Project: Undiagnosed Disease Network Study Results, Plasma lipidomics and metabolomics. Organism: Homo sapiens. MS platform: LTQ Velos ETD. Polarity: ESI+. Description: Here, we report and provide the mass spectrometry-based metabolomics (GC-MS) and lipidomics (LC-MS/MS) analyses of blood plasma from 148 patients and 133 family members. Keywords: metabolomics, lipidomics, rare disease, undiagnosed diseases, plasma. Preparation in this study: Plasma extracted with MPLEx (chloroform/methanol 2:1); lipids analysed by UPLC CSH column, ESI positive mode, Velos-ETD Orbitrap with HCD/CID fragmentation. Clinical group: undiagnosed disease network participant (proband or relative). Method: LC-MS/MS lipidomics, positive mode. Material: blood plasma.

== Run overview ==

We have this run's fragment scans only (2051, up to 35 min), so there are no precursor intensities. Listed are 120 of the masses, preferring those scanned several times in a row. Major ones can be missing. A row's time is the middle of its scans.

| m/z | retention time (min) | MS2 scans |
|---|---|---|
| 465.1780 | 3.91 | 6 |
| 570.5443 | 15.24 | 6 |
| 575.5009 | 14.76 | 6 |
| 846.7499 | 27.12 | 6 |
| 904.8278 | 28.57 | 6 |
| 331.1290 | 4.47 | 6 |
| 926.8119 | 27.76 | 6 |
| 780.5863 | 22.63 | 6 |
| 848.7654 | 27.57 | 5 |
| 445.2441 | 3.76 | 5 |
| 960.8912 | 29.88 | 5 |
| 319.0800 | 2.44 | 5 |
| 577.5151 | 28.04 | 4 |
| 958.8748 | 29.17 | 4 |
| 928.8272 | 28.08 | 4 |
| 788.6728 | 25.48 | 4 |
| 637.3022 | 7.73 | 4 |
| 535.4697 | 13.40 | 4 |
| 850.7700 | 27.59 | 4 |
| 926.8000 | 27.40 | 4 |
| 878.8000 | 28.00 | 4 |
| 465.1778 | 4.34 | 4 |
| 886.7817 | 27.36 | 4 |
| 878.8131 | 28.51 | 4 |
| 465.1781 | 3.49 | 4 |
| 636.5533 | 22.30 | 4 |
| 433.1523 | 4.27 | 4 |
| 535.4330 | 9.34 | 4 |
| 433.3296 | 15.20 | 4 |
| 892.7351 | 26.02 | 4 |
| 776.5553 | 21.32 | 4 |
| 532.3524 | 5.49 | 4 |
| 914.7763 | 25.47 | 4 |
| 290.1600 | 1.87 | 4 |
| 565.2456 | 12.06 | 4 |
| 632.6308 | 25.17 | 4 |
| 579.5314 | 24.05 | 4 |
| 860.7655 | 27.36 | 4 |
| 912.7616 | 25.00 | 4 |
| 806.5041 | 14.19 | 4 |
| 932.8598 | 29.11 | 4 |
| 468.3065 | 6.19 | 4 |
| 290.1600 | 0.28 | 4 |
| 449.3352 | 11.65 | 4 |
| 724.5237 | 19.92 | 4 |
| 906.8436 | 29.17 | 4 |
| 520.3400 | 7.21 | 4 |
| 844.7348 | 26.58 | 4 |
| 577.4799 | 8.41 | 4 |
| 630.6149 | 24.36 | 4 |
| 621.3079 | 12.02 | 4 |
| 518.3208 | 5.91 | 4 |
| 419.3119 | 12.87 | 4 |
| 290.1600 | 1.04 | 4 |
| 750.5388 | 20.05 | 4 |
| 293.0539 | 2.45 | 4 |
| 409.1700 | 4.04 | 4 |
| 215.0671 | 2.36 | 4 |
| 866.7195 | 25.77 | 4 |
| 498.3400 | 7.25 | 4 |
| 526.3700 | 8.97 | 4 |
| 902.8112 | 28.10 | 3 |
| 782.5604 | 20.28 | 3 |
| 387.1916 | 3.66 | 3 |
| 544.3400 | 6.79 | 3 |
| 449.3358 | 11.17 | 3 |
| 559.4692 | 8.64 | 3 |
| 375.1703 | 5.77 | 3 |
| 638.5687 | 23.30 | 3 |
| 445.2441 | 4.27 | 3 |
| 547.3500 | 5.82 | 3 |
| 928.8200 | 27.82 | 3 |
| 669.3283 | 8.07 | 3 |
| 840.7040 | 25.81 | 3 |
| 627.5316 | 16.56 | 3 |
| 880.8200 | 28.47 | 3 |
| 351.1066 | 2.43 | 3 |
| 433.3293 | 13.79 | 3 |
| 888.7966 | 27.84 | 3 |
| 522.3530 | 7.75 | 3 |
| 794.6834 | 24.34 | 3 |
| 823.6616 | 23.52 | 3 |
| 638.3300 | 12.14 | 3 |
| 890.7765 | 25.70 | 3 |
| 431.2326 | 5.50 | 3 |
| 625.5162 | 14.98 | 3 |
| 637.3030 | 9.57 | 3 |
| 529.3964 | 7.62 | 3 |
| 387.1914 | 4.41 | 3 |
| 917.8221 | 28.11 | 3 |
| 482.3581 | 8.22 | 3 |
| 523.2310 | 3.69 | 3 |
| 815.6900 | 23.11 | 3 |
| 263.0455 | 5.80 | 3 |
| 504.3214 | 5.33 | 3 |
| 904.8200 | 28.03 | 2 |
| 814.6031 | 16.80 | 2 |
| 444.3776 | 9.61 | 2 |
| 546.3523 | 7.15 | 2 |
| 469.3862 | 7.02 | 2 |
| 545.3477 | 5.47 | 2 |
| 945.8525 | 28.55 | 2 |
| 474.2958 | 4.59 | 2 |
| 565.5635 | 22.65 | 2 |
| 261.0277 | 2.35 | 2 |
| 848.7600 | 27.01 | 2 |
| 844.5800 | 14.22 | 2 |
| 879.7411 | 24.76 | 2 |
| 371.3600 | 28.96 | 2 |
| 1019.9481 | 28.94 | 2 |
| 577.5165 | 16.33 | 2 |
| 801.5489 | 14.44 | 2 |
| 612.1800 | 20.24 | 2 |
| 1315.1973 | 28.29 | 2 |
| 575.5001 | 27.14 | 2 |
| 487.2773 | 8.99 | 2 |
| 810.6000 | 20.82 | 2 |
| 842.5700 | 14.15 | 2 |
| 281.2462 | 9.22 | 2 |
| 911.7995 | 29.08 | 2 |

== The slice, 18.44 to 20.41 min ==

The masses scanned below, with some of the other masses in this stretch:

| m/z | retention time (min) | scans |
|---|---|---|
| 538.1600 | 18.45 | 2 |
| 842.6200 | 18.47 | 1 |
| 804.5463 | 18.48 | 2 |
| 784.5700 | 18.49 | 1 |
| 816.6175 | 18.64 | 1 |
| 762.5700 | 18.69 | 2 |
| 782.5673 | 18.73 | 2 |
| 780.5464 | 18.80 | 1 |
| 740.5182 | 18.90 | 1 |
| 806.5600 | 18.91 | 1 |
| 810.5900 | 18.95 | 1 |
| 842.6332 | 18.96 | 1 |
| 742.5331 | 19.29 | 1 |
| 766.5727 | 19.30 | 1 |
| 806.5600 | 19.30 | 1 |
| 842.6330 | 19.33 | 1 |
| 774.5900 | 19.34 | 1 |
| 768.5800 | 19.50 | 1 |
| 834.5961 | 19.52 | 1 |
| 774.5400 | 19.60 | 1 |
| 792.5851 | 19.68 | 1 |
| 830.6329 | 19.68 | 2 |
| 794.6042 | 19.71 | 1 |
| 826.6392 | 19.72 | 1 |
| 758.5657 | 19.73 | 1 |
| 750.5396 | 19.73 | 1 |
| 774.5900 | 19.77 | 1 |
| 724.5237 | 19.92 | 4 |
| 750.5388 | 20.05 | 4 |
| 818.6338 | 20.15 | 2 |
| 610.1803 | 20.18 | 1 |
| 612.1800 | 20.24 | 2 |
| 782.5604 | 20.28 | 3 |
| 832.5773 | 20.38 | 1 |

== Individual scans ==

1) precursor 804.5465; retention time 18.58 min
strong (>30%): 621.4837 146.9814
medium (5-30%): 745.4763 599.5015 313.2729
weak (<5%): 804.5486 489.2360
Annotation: C44H80NNaO8P+; most likely C44H80NO8P as [M+Na]+. No structure assigned. Likely class: Glycerophospholipids.
Peaks: 146.9814: C2H5NaO4P+; 313.2729: C19H37O3+; 489.2360: C25H39NaO6P+; 599.5015: C39H67O4+; 745.4763: C41H71NaO8P+ loss of C3H9N; 804.5486: C44H80NNaO8P+ (precursor)

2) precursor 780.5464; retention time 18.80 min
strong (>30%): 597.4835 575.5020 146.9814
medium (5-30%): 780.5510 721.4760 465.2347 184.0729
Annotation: C42H80NNaO8P+; most likely C42H80NO8P as [M+Na]+. No structure assigned. Likely class: Glycerophospholipids.
Peaks: 146.9814: C2H5NaO4P+; 575.5020: C37H67O4+; 721.4760: C39H71NaO8P+ loss of C3H9N; 780.5510: C42H80NNaO8P+ (precursor)

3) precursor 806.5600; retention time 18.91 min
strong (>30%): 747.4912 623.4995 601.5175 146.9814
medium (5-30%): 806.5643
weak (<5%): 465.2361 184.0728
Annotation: Probably PC 36:3, C44H82NO8P, as [M+Na]+.
Peaks: 146.9814: C2H5NaO4P+; 601.5175: C39H69O4+; 747.4912: C41H73NaO8P+ loss of C3H9N; 806.5643: C44H82NNaO8P+ (precursor)

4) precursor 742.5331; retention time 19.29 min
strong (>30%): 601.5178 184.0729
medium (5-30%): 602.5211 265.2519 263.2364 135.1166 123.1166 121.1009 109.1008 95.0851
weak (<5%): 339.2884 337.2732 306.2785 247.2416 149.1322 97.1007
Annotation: Ion formula C41H77NO8P+; adduct and structure open. Likely class: Glycerophospholipids.
Peaks: 95.0851: C7H11+; 109.1008: C8H13+; 121.1009: C9H13+; 123.1166: C9H15+; 135.1166: C10H15+; 184.0729: C5H15NO4P+; 263.2364: C18H31O+; 265.2519: C18H33O+; 306.2785: C20H36NO+; 601.5178: C39H69O4+ loss of C2H8NO4P

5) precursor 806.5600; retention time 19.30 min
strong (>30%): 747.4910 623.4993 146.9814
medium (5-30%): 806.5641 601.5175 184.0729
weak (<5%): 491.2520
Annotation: Probably PC 36:3, C44H82NO8P, as [M+Na]+.
Peaks: 146.9814: C2H5NaO4P+; 601.5175: C39H69O4+; 747.4910: C41H73NaO8P+ loss of C3H9N; 806.5641: C44H82NNaO8P+ (precursor)

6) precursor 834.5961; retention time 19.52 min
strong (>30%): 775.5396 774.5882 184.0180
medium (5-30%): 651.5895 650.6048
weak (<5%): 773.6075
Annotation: Ion formula probably C48H85NO8P+. A better scan would help confirm this. Some main peaks are unassigned, so the spectrum may be mixed.

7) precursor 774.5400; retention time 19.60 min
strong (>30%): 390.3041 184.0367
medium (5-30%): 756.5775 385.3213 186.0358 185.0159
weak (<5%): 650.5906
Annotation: Ion formula probably C45H77NO7P+. A better scan would help confirm this.
Peaks: 184.0367: C4H11NO5P+

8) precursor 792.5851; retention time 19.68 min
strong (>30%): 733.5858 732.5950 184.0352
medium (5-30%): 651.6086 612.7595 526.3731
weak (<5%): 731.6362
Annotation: Ion formula probably C46H83NO7P+.

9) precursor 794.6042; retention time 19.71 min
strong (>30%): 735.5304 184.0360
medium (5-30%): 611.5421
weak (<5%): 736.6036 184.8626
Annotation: Ion formula probably C46H85NO7P+. A better scan would help confirm this.
Peaks: 184.0360: C4H11NO5P+; 611.5421: C44H69N+•; 735.5304: C43H76O7P+ loss of C3H9N

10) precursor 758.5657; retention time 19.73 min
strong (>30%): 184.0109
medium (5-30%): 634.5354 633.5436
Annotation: Ion formula probably C42H81NO8P+. A better scan would help confirm this. Some main peaks are unassigned, so the spectrum may be mixed.

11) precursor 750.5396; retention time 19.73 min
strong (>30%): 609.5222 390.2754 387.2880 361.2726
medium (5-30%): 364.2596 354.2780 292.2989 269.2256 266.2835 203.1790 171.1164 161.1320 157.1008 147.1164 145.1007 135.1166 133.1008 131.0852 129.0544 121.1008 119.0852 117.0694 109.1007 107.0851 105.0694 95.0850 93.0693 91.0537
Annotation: Lipid PE O-38:6 (C43H76NO7P, [M+H]+); chains and positions are not fixed.
Peaks: 91.0537: C7H7+; 93.0693: C7H9+; 95.0850: C7H11+; 105.0694: C8H9+; 107.0851: C8H11+; 109.1007: C8H13+; 117.0694: C9H9+; 119.0852: C9H11+; 121.1008: C9H13+; 129.0544: C6H9O3+; 131.0852: C10H11+; 133.1008: C10H13+; 135.1166: C10H15+; 145.1007: C11H13+; 147.1164: C11H15+; 157.1008: C12H13+; 161.1320: C12H17+; 171.1164: C13H15+; 203.1790: C15H23+; 266.2835: C18H36N+; 269.2256: C20H29+; 292.2989: C20H38N+; 354.2780: C24H36NO+; 361.2726: C23H37O3+; 364.2596: C18H39NO4P+; 387.2880: C25H39O3+; 390.2754: C20H41NO4P+; 609.5222: C41H69O3+ loss of C2H8NO4P

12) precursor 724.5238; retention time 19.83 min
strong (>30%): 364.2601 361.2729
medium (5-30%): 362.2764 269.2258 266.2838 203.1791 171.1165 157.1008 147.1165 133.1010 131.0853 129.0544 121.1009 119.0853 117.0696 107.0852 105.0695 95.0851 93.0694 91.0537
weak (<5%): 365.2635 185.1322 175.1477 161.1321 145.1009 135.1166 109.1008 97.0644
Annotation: Ion formula C41H75NO7P+; adduct and structure open. Likely class: Glycerophospholipids.
Peaks: 91.0537: C7H7+; 93.0694: C7H9+; 95.0851: C7H11+; 105.0695: C8H9+; 107.0852: C8H11+; 109.1008: C8H13+; 117.0696: C9H9+; 119.0853: C9H11+; 121.1009: C9H13+; 129.0544: C6H9O3+; 131.0853: C10H11+; 133.1010: C10H13+; 135.1166: C10H15+; 145.1009: C11H13+; 147.1165: C11H15+; 157.1008: C12H13+; 171.1165: C13H15+; 185.1322: C14H17+; 203.1791: C15H23+; 266.2838: C18H36N+; 269.2258: C20H29+; 361.2729: C23H37O3+; 364.2601: C18H39NO4P+

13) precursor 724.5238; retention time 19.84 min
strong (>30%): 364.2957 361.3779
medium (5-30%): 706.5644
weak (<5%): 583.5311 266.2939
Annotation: Ion formula probably C41H75NO7P+.
Peaks: 364.2957: C19H43NO3P+

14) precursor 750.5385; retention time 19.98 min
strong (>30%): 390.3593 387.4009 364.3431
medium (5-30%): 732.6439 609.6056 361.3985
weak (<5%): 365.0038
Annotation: Ion formula C43H77NO7P+; adduct and structure open. A better scan would help confirm this.

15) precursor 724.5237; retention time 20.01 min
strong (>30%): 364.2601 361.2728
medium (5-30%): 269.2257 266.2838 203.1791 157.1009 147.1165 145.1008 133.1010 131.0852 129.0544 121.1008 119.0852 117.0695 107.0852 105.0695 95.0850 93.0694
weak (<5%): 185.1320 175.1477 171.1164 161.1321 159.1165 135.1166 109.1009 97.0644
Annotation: Ion formula C41H75NO7P+; adduct and structure open. Likely class: Glycerophospholipids.
Peaks: 93.0694: C7H9+; 95.0850: C7H11+; 105.0695: C8H9+; 107.0852: C8H11+; 109.1009: C8H13+; 117.0695: C9H9+; 119.0852: C9H11+; 121.1008: C9H13+; 129.0544: C6H9O3+; 131.0852: C10H11+; 133.1010: C10H13+; 135.1166: C10H15+; 145.1008: C11H13+; 147.1165: C11H15+; 157.1009: C12H13+; 161.1321: C12H17+; 171.1164: C13H15+; 203.1791: C15H23+; 266.2838: C18H36N+; 269.2257: C20H29+; 361.2728: C23H37O3+; 364.2601: C18H39NO4P+

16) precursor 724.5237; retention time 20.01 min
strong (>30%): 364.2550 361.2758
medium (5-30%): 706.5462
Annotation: Ion formula C41H75NO7P+; adduct and structure open.

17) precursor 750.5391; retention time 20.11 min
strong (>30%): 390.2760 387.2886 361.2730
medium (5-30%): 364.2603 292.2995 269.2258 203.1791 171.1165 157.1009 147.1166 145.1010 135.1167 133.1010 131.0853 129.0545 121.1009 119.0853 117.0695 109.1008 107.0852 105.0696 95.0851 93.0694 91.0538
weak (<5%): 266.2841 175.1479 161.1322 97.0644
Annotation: Ion formula C43H77NO7P+; adduct and structure open.
Peaks: 91.0538: C7H7+; 93.0694: C7H9+; 95.0851: C7H11+; 97.0644: C6H9O+; 105.0696: C8H9+; 107.0852: C8H11+; 109.1008: C8H13+; 117.0695: C9H9+; 119.0853: C9H11+; 121.1009: C9H13+; 129.0545: C6H9O3+; 131.0853: C10H11+; 133.1010: C10H13+; 135.1167: C10H15+; 145.1010: C11H13+; 147.1166: C11H15+; 157.1009: C12H13+; 161.1322: C12H17+; 171.1165: C13H15+; 175.1479: C13H19+; 203.1791: C15H23+; 266.2841: C18H36N+; 269.2258: C20H29+; 292.2995: C20H38N+; 361.2730: C23H37O3+; 364.2603: C18H39NO4P+; 387.2886: C25H39O3+; 390.2760: C20H41NO4P+

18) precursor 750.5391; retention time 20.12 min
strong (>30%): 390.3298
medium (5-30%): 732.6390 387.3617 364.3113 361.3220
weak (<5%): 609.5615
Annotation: Ion formula probably C43H77NO7P+.

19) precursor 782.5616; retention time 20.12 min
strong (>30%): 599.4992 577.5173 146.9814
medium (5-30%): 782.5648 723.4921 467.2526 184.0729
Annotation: Lipid PC 34:1 (C42H82NO8P, [M+Na]+); chains and positions are not fixed.
Peaks: 146.9814: C2H5NaO4P+; 467.2526: C23H41NaO6P+; 577.5173: C37H69O4+; 599.4992: C37H68NaO4+ loss of C5H14NO4P; 723.4921: C39H73NaO8P+ loss of C3H9N; 782.5648: C42H82NNaO8P+ (precursor)

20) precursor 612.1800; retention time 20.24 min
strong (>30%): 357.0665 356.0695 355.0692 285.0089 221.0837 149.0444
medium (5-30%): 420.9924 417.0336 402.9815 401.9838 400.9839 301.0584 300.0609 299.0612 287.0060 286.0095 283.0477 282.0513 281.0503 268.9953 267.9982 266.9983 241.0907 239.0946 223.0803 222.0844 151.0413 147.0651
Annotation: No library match. No confident formula. By mass alone: 149.0444 C5H9O5+, 147.0651 C6H11O4+.

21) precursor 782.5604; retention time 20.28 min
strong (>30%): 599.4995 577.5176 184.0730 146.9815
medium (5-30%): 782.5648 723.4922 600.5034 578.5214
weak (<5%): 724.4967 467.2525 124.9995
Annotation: Ion formula C42H82NNaO8P+; adduct and structure open. Likely class: Glycerophospholipids.
Peaks: 146.9815: C2H5NaO4P+; 577.5176: C37H69O4+; 599.4995: C37H68NaO4+ loss of C5H14NO4P; 723.4922: C39H73NaO8P+ loss of C3H9N; 782.5648: C42H82NNaO8P+ (precursor)

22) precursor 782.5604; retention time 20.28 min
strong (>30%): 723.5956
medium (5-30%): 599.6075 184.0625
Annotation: Ion formula C42H82NNaO8P+; adduct and structure open. A better scan would help confirm this.

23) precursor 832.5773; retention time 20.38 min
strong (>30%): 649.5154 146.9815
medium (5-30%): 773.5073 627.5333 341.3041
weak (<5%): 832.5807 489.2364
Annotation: Tentatively the lipid PC 38:4 (C46H84NO8P, [M+Na]+).
Peaks: 146.9815: C2H5NaO4P+; 341.3041: C21H41O3+; 489.2364: C25H39NaO6P+; 627.5333: C41H71O4+; 773.5073: C43H75NaO8P+ loss of C3H9N; 832.5807: C46H84NNaO8P+ (precursor)

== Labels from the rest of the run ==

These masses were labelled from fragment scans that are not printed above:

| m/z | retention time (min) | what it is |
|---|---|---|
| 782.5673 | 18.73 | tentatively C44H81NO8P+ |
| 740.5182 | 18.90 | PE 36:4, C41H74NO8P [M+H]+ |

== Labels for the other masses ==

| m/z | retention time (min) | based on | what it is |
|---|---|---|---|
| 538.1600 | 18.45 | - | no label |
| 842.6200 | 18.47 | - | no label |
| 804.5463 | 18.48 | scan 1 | probably C44H80NO8P [M+Na]+ |
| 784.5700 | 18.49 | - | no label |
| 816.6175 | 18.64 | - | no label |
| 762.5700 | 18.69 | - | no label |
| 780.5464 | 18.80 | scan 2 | probably C42H80NO8P [M+Na]+ |
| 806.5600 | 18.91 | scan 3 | likely PC 36:3, C44H82NO8P [M+Na]+ |
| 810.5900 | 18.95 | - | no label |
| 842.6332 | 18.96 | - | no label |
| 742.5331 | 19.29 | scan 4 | C41H77NO8P+ |
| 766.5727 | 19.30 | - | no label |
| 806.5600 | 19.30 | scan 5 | likely PC 36:3, C44H82NO8P [M+Na]+ |
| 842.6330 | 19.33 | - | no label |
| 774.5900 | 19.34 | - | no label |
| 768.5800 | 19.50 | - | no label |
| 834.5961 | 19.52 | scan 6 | tentatively C48H85NO8P+ (the spectrum may be mixed) |
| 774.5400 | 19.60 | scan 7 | tentatively C45H77NO7P+ |
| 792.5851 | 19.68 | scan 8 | tentatively C46H83NO7P+ |
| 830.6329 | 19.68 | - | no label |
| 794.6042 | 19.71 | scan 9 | tentatively C46H85NO7P+ |
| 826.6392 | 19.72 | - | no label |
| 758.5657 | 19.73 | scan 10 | tentatively C42H81NO8P+ (the spectrum may be mixed) |
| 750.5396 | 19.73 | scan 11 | PE O-38:6, C43H76NO7P [M+H]+ |
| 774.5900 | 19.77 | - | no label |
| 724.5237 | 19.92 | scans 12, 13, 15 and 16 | C41H75NO7P+ |
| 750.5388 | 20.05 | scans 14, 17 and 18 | probably C43H77NO7P+ |
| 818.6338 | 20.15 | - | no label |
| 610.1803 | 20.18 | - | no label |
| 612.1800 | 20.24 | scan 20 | no label |
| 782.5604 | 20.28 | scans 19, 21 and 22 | PC 34:1, C42H82NO8P [M+Na]+ |
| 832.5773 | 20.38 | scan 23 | tentatively PC 38:4, C46H84NO8P [M+Na]+ |